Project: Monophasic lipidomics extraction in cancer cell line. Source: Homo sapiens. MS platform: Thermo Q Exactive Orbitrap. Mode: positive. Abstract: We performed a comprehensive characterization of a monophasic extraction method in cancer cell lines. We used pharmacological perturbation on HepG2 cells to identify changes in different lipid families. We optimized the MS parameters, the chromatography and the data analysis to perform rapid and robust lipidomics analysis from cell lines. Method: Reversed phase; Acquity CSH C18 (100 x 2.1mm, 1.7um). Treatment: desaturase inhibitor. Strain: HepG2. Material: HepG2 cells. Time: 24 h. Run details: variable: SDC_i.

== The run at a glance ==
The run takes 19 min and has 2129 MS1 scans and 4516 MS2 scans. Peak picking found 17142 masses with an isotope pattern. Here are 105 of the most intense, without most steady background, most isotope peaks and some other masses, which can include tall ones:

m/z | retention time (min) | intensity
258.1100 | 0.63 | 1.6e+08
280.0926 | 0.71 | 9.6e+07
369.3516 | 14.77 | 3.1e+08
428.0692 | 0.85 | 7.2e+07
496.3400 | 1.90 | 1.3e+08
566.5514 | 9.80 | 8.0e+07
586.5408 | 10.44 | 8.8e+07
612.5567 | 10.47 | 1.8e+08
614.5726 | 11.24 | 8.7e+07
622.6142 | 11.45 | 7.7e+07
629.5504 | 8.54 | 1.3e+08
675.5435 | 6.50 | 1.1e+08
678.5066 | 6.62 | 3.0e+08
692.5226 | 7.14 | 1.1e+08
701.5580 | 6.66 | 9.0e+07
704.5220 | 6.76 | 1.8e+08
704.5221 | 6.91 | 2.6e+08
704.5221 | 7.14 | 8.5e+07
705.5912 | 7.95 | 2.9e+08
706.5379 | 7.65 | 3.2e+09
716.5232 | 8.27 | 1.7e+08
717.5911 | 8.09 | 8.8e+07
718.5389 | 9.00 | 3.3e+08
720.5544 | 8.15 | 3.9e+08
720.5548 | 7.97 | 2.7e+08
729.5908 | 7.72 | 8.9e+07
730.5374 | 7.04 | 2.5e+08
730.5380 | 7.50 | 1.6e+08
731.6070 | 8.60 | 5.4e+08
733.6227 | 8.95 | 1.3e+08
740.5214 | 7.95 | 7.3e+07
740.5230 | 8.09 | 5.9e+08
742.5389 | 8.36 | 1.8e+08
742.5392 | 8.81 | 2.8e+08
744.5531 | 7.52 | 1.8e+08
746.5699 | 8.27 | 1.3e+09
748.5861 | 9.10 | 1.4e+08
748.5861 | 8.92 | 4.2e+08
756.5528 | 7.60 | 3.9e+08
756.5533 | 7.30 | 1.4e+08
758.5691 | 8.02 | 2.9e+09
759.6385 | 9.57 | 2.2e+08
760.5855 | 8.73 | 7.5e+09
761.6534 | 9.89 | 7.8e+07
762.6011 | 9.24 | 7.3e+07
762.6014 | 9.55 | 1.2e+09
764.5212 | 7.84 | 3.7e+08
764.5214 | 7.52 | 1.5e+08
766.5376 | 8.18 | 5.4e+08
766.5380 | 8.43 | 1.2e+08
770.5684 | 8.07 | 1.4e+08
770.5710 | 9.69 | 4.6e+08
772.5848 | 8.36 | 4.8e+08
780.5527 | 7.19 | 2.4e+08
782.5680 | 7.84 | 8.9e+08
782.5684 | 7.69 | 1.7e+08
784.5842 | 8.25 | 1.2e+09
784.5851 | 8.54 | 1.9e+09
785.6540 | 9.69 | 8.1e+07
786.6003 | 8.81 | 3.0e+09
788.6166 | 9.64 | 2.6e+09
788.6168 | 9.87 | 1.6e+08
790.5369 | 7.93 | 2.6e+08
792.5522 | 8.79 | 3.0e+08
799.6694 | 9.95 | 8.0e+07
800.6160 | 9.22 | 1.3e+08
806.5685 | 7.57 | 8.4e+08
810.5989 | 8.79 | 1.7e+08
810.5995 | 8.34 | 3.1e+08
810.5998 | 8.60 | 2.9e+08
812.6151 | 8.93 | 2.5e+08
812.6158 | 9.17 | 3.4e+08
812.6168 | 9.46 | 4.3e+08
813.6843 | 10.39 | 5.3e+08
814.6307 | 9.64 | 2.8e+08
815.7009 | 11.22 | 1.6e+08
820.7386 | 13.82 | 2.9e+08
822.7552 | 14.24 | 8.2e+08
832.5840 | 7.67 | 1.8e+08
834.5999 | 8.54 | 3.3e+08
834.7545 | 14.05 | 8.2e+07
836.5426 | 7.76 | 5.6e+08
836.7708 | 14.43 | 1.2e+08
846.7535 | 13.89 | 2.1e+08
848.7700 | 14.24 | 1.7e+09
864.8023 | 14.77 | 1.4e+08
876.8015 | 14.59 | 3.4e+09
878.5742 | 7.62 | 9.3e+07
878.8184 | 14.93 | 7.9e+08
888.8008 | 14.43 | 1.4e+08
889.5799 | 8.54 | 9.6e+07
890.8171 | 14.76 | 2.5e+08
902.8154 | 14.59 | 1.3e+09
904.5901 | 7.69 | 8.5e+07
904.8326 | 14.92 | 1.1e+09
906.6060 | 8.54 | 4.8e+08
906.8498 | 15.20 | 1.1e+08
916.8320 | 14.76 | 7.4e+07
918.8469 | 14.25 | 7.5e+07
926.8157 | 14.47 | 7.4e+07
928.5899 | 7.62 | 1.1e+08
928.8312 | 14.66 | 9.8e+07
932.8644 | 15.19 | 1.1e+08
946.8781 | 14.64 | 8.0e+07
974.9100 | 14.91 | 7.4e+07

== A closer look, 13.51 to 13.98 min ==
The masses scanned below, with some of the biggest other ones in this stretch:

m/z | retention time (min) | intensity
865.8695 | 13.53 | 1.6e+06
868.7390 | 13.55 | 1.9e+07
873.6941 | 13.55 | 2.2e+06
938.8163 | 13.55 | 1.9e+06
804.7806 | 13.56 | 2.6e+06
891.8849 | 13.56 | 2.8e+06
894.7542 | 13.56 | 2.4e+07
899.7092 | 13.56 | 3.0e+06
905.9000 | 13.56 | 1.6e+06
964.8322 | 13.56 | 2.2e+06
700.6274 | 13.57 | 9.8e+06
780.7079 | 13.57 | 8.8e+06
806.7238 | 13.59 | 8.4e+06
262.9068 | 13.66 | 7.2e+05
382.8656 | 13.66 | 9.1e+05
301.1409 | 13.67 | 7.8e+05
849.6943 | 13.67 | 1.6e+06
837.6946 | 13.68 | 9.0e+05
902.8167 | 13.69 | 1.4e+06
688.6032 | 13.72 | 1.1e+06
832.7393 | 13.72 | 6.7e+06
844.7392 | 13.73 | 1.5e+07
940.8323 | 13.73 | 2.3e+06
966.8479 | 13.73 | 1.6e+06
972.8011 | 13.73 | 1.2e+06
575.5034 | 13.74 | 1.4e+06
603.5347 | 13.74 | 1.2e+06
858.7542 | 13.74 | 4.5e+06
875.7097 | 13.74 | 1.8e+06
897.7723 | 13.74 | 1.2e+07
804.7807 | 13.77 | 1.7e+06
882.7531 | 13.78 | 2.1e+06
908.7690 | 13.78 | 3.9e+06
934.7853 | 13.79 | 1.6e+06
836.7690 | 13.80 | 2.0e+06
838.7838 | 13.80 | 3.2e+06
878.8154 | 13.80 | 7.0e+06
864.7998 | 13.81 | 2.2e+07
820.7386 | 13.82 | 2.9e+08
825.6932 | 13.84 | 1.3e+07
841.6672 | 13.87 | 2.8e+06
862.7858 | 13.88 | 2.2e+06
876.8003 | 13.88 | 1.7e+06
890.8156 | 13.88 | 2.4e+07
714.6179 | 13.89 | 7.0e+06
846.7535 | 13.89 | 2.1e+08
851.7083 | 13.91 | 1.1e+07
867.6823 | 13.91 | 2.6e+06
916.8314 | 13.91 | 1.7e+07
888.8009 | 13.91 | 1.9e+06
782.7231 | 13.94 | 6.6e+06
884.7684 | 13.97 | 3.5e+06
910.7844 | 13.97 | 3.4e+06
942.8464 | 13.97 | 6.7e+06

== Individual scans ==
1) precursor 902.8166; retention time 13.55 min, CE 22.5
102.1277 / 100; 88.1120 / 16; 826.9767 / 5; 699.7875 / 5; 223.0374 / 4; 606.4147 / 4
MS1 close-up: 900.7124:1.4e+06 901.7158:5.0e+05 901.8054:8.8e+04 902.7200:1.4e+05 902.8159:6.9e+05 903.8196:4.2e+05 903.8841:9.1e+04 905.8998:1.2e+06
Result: Composition C57H108NO6+; not identified further. Confidence 0.99. Class: Glycerolipids.

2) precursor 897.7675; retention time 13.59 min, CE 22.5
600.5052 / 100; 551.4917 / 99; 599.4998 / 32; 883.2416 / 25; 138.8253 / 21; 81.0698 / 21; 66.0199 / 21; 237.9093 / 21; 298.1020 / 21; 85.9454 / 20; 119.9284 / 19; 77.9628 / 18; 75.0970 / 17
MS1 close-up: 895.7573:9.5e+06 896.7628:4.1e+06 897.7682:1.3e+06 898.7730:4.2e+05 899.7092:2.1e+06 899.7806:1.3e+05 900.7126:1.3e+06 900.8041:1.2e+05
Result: Best ion formula, uncertain: C56H101N2O6+. Another ion of the same compound would help confirm this. Confidence 0.68.
Peak formulas, by exact mass: 81.0698 = C6H9+; 551.4917 = C37H63N2O+

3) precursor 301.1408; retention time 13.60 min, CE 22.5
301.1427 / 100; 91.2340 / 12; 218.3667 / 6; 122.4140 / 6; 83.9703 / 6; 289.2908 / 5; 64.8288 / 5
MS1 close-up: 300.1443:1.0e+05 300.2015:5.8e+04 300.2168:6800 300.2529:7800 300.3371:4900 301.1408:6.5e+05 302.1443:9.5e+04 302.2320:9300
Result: Composition C16H22NaO4+; not identified further. Another ion of the same compound would help confirm this.

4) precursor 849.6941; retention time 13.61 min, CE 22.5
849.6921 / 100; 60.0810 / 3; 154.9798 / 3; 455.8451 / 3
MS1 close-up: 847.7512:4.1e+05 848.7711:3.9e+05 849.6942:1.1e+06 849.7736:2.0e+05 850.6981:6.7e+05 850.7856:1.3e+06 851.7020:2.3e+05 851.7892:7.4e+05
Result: Best ion formula, uncertain: C53H94NaO6+. A better scan would help confirm this.

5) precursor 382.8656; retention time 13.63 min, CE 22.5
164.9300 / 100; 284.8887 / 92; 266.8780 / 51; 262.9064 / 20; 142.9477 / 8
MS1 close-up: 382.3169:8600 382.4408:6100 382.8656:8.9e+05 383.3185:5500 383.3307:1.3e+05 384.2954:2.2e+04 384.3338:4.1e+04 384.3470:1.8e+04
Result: Reads as inorganic or metal-containing ion. Confidence 0.80.

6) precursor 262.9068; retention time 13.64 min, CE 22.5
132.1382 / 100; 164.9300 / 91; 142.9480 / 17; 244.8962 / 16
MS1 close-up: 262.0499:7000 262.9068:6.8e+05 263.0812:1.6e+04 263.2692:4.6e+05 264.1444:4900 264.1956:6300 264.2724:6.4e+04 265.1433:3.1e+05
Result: Reads as inorganic or metal-containing ion. Confidence 0.80.

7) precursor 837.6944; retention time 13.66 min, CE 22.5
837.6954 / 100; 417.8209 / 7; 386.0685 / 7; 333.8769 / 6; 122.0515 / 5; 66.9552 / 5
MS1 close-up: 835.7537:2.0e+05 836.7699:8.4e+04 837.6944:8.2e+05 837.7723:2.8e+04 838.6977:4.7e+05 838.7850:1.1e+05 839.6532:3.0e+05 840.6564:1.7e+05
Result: Composition C52H94NaO6+; not identified further. Another ion of the same compound would help confirm this.

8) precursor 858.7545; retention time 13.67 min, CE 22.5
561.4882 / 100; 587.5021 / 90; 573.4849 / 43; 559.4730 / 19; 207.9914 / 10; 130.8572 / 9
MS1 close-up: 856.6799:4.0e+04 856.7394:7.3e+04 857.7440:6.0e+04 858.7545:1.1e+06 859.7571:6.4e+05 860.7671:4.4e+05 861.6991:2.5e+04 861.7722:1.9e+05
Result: Lipid: TG 51:4 (C54H96O6, [M+NH4]+).
Peak formulas, by exact mass: 559.4730 = C36H63O4+; 561.4882 = C36H65O4+; 573.4849 = C37H65O4+; 587.5021 = C38H67O4+

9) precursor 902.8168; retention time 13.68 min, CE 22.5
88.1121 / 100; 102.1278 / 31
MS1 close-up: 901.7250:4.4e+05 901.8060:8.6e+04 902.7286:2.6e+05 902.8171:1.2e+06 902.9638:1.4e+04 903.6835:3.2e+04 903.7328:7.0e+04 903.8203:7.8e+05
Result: Composition C57H108NO6+; not identified further. Confidence 0.99. Class: Glycerolipids.

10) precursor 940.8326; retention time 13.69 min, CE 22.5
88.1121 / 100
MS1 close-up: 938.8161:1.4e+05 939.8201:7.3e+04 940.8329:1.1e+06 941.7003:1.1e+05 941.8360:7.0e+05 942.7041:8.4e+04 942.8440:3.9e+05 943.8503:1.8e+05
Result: Best ion formula, uncertain: C60H110NO6+. Confidence 0.73.

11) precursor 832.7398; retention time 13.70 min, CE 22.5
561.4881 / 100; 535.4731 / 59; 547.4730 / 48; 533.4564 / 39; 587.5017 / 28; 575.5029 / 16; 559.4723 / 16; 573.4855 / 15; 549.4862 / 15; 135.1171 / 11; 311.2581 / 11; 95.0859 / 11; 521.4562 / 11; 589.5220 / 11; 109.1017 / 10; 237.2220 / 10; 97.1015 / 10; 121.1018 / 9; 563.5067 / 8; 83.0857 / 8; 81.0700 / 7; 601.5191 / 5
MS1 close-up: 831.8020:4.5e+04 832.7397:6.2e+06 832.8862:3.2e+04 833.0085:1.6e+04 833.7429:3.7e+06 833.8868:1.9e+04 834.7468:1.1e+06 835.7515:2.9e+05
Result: triacylglycerol; TG 49:3; C52H94O6; [M+NH4]+. Only the total of carbons and double bonds is known.
Peak formulas, by exact mass: 81.0700 = C6H9+; 83.0857 = C6H11+; 95.0859 = C7H11+; 97.1015 = C7H13+; 109.1017 = C8H13+; 121.1018 = C9H13+; 135.1171 = C10H15+; 237.2220 = C16H29O+; 311.2581 = C19H35O3+; 521.4562 = C33H61O4+; 533.4564 = C34H61O4+; 535.4731 = C34H63O4+; 547.4730 = C35H63O4+; 549.4862 = C35H65O4+; 559.4723 = C36H63O4+; 561.4881 = C36H65O4+; 573.4855 = C37H65O4+; 575.5029 = C37H67O4+; 587.5017 = C38H67O4+; 589.5220 = C38H69O4+; 601.5191 = C39H69O4+

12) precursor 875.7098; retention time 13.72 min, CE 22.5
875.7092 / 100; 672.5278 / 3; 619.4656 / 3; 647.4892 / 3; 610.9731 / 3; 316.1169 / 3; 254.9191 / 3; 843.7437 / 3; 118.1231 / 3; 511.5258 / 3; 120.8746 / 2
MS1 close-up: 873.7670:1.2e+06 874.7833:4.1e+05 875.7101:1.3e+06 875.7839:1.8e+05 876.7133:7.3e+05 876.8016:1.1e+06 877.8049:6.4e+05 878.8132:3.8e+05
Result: Best ion formula, uncertain: C55H96NaO6+. A better scan would help confirm this.

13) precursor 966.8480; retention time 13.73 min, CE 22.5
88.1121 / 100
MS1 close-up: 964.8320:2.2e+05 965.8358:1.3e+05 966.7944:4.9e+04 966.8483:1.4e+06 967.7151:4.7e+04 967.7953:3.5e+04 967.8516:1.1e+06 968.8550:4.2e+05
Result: Best ion formula, uncertain: C62H112NO6+. A better scan would help confirm this. Confidence 0.71.

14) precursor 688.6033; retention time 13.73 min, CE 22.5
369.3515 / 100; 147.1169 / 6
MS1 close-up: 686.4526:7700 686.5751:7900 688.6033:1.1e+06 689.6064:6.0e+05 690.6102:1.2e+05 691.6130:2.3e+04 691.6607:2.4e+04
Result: Level 3: CE 20:5 | C47H74O2 | [M+NH4]+.
Peak formulas, by exact mass: 147.1169 = C11H15+; 369.3515 = C27H45+

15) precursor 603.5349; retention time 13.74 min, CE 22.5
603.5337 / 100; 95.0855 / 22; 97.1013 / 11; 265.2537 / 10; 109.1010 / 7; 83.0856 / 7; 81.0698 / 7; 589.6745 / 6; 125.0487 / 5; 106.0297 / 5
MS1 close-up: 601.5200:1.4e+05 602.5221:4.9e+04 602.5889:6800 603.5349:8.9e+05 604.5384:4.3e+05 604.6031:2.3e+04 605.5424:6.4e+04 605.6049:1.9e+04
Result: C39H71O4+; most likely C39H72O5 as [M+H-H2O]+. No structure assigned. Confidence 0.91. Class: Glycerolipids.
Peak formulas, by exact mass: 81.0698 = C6H9+; 83.0856 = C6H11+; 95.0855 = C7H11+; 97.1013 = C7H13+; 109.1010 = C8H13+; 265.2537 = C18H33O+; 603.5337 = C39H71O4+ precursor

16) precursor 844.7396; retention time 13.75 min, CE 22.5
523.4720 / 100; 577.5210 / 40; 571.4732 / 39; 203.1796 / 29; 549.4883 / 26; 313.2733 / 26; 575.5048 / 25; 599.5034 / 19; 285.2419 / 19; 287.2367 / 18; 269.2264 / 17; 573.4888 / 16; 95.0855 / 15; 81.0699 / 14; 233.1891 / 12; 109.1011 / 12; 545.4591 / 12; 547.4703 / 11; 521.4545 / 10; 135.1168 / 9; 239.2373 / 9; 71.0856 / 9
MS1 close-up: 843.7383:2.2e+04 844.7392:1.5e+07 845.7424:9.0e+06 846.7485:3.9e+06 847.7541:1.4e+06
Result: triacylglycerol; TG 50:4; C53H94O6; [M+NH4]+. Only the total of carbons and double bonds is known.
Peak formulas, by exact mass: 71.0856 = C5H11+; 81.0699 = C6H9+; 95.0855 = C7H11+; 109.1011 = C8H13+; 135.1168 = C10H15+; 203.1796 = C15H23+; 233.1891 = C16H25O+; 239.2373 = C16H31O+; 269.2264 = C20H29+; 285.2419 = C17H33O3+; 287.2367 = C20H31O+; 313.2733 = C19H37O3+; 521.4545 = C33H61O4+; 523.4720 = C33H63O4+; 545.4591 = C35H61O4+; 547.4703 = C35H63O4+; 549.4883 = C35H65O4+; 571.4732 = C37H63O4+; 573.4888 = C37H65O4+; 575.5048 = C37H67O4+; 577.5210 = C37H69O4+; 599.5034 = C39H67O4+

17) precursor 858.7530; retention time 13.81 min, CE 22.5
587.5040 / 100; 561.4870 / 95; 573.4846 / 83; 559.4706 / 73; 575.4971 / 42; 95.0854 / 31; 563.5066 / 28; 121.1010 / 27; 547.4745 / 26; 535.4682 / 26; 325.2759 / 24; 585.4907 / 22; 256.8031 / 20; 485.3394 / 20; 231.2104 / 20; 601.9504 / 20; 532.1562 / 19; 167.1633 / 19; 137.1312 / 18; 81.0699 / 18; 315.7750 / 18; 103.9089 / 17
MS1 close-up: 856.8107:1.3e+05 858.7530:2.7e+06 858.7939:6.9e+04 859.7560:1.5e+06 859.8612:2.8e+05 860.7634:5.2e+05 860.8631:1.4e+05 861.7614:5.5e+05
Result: Composition C54H100NO6+; not identified further. Confidence 1.00. Class: Glycerolipids.
Peak formulas, by exact mass: 81.0699 = C6H9+; 95.0854 = C7H11+; 121.1010 = C9H13+; 231.2104 = C17H27+; 325.2759 = C23H35N+•; 547.4745 = C35H63O4+; 559.4706 = C36H63O4+; 561.4870 = C36H65O4+; 563.5066 = C36H67O4+; 573.4846 = C37H65O4+; 585.4907 = C38H65O4+; 587.5040 = C38H67O4+

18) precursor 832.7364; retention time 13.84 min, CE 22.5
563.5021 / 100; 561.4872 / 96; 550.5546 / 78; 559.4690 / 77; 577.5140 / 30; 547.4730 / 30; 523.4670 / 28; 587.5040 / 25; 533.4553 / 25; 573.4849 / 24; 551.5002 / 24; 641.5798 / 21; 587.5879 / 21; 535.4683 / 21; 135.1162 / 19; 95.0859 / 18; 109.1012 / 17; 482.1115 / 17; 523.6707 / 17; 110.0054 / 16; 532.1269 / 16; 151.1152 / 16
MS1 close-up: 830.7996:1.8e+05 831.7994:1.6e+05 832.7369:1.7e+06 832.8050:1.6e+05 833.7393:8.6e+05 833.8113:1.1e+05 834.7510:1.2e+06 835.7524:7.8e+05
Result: Composition C52H98NO6+; not identified further. Confidence 1.00. Class: Glycerolipids.
Peak formulas, by exact mass: 95.0859 = C7H11+; 109.1012 = C8H13+; 135.1162 = C10H15+; 533.4553 = C34H61O4+; 547.4730 = C35H63O4+; 550.5546 = C36H72NO2+; 551.5002 = C35H67O4+; 559.4690 = C36H63O4+; 561.4872 = C36H65O4+; 563.5021 = C36H67O4+; 573.4849 = C37H65O4+; 587.5040 = C38H67O4+

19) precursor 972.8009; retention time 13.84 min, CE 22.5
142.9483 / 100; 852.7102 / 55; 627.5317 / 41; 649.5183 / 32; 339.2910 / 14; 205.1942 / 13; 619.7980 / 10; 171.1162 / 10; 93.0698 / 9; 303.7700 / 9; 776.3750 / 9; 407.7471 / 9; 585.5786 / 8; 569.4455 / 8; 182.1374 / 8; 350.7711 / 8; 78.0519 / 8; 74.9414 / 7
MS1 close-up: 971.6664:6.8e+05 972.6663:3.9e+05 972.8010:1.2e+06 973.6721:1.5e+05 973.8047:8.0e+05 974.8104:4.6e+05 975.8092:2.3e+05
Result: Composition C63H106NO6+; not identified further. Confidence 0.99. Class: Glycerolipids.
Peak formulas, by exact mass: 93.0698 = C7H9+; 171.1162 = C13H15+; 205.1942 = C15H25+; 339.2910 = C21H39O3+; 585.5786 = C37H77O4+; 627.5317 = C41H71O4+; 649.5183 = C43H69O4+; 852.7102 = C54H94NO6+ loss of C9H12

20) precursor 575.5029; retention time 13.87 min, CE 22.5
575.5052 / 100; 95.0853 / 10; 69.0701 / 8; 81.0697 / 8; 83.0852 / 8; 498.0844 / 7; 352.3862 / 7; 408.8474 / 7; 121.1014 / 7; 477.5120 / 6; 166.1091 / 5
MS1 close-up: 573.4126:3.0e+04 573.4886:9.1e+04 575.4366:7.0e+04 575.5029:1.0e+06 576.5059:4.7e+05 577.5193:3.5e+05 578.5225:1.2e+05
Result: C37H67O4+; most likely C37H68O5 as [M+H-H2O]+. No structure assigned. A better scan would help confirm this. Confidence 0.70.
Peak formulas, by exact mass: 69.0701 = C5H9+; 81.0697 = C6H9+; 83.0852 = C6H11+; 95.0853 = C7H11+; 121.1014 = C9H13+; 575.5052 = C37H67O4+ precursor

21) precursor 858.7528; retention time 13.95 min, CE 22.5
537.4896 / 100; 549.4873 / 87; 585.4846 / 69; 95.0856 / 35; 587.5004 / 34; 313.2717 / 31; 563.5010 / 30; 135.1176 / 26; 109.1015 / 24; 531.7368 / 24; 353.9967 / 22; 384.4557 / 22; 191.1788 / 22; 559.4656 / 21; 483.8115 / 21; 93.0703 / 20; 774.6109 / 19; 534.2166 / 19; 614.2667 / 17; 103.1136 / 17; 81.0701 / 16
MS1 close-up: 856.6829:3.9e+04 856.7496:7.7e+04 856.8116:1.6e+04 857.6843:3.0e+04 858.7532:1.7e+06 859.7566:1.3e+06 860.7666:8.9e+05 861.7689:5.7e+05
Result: triacylglycerol; TG 51:4; C54H96O6; [M+NH4]+. Sum composition; the individual chains are not resolved.
Peak formulas, by exact mass: 81.0701 = C6H9+; 93.0703 = C7H9+; 95.0856 = C7H11+; 109.1015 = C8H13+; 135.1176 = C10H15+; 191.1788 = C14H23+; 537.4896 = C34H65O4+; 549.4873 = C35H65O4+; 563.5010 = C36H67O4+; 585.4846 = C38H65O4+; 587.5004 = C38H67O4+

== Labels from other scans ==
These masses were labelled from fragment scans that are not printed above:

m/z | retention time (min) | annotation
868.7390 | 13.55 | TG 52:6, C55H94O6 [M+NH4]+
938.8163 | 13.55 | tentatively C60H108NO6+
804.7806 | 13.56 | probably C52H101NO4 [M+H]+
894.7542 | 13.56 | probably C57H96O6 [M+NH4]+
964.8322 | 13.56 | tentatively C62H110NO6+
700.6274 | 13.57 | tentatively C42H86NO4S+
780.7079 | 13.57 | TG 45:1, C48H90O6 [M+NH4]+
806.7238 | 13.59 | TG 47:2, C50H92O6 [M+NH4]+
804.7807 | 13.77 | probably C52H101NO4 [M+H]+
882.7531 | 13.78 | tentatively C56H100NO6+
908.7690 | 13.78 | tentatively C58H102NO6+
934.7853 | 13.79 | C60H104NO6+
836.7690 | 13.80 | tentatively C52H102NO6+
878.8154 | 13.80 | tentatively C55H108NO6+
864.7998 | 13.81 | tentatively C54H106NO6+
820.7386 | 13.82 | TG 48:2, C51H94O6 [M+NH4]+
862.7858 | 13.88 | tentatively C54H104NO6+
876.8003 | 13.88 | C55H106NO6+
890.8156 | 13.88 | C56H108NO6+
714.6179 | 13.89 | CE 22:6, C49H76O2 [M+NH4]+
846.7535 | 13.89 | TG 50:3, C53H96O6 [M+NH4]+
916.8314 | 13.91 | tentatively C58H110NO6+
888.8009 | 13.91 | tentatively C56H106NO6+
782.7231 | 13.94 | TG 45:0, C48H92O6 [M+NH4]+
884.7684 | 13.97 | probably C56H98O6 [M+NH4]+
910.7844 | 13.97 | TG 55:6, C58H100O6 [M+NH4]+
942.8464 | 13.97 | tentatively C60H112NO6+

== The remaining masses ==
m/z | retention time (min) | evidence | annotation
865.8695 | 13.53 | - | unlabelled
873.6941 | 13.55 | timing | probably [M+Na]+ of the molecule that gives 868.7390 (TG 52:6)
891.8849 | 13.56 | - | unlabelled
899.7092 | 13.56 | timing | probably [M+Na]+ of the molecule that gives 894.7542 (C57H96O6)
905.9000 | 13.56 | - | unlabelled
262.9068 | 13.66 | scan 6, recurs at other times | probably an inorganic or metal-containing ion (perhaps background, or a peak's tail)
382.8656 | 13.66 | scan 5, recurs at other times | probably an inorganic or metal-containing ion (perhaps background, or a peak's tail)
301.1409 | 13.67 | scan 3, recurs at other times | probably C16H22NaO4+ (perhaps background, or a peak's tail)
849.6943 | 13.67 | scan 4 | tentatively C53H94NaO6+
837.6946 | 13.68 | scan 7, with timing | probably [M+Na]+ of the molecule that gives 832.7393 (TG 49:3)
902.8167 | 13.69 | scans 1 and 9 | C57H108NO6+
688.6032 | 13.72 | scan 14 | CE 20:5, C47H74O2 [M+NH4]+
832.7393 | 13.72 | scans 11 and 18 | TG 49:3, C52H94O6 [M+NH4]+
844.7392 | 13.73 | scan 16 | TG 50:4, C53H94O6 [M+NH4]+
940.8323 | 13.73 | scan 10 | tentatively C60H110NO6+
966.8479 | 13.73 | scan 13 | tentatively C62H112NO6+
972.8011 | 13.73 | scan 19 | C63H106NO6+
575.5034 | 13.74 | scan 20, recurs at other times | probably C37H68O5 [M+H-H2O]+ (perhaps background, or a peak's tail)
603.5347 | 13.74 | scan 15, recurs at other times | probably C39H72O5 [M+H-H2O]+ (perhaps background, or a peak's tail)
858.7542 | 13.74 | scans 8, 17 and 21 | TG 51:4, C54H96O6 [M+NH4]+
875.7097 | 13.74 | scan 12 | tentatively C55H96NaO6+
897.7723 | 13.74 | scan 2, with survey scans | probably an isotope peak of 896.7690, and not the ion that its scan alone suggests
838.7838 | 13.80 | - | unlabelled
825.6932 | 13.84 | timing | probably [M+Na]+ of the molecule that gives 820.7386 (TG 48:2)
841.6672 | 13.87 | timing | probably [M+K]+ of the molecule that gives 820.7386 (TG 48:2)
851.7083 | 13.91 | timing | probably [M+Na]+ of the molecule that gives 846.7535 (TG 50:3)
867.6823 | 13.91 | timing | probably [M+K]+ of the molecule that gives 846.7535 (TG 50:3)

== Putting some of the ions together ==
- At 13.55 min, 2 masses probably come from one molecule, TG 52:6 (C55H94O6): 868.7390 [M+NH4]+ and 873.6941 [M+Na]+.
- At 13.56 min, 2 masses probably come from one molecule, C57H96O6: 894.7542 [M+NH4]+ and 899.7092 [M+Na]+.
- At 13.72 min, 2 masses probably come from one molecule, TG 49:3 (C52H94O6): 832.7393 [M+NH4]+ and 837.6946 [M+Na]+.
- At 13.82 min, 3 masses probably come from one molecule, TG 48:2 (C51H94O6): 820.7386 [M+NH4]+, 825.6932 [M+Na]+ and 841.6672 [M+K]+.
- At 13.89 min, 3 masses probably come from one molecule, TG 50:3 (C53H96O6): 846.7535 [M+NH4]+, 851.7083 [M+Na]+ and 867.6823 [M+K]+.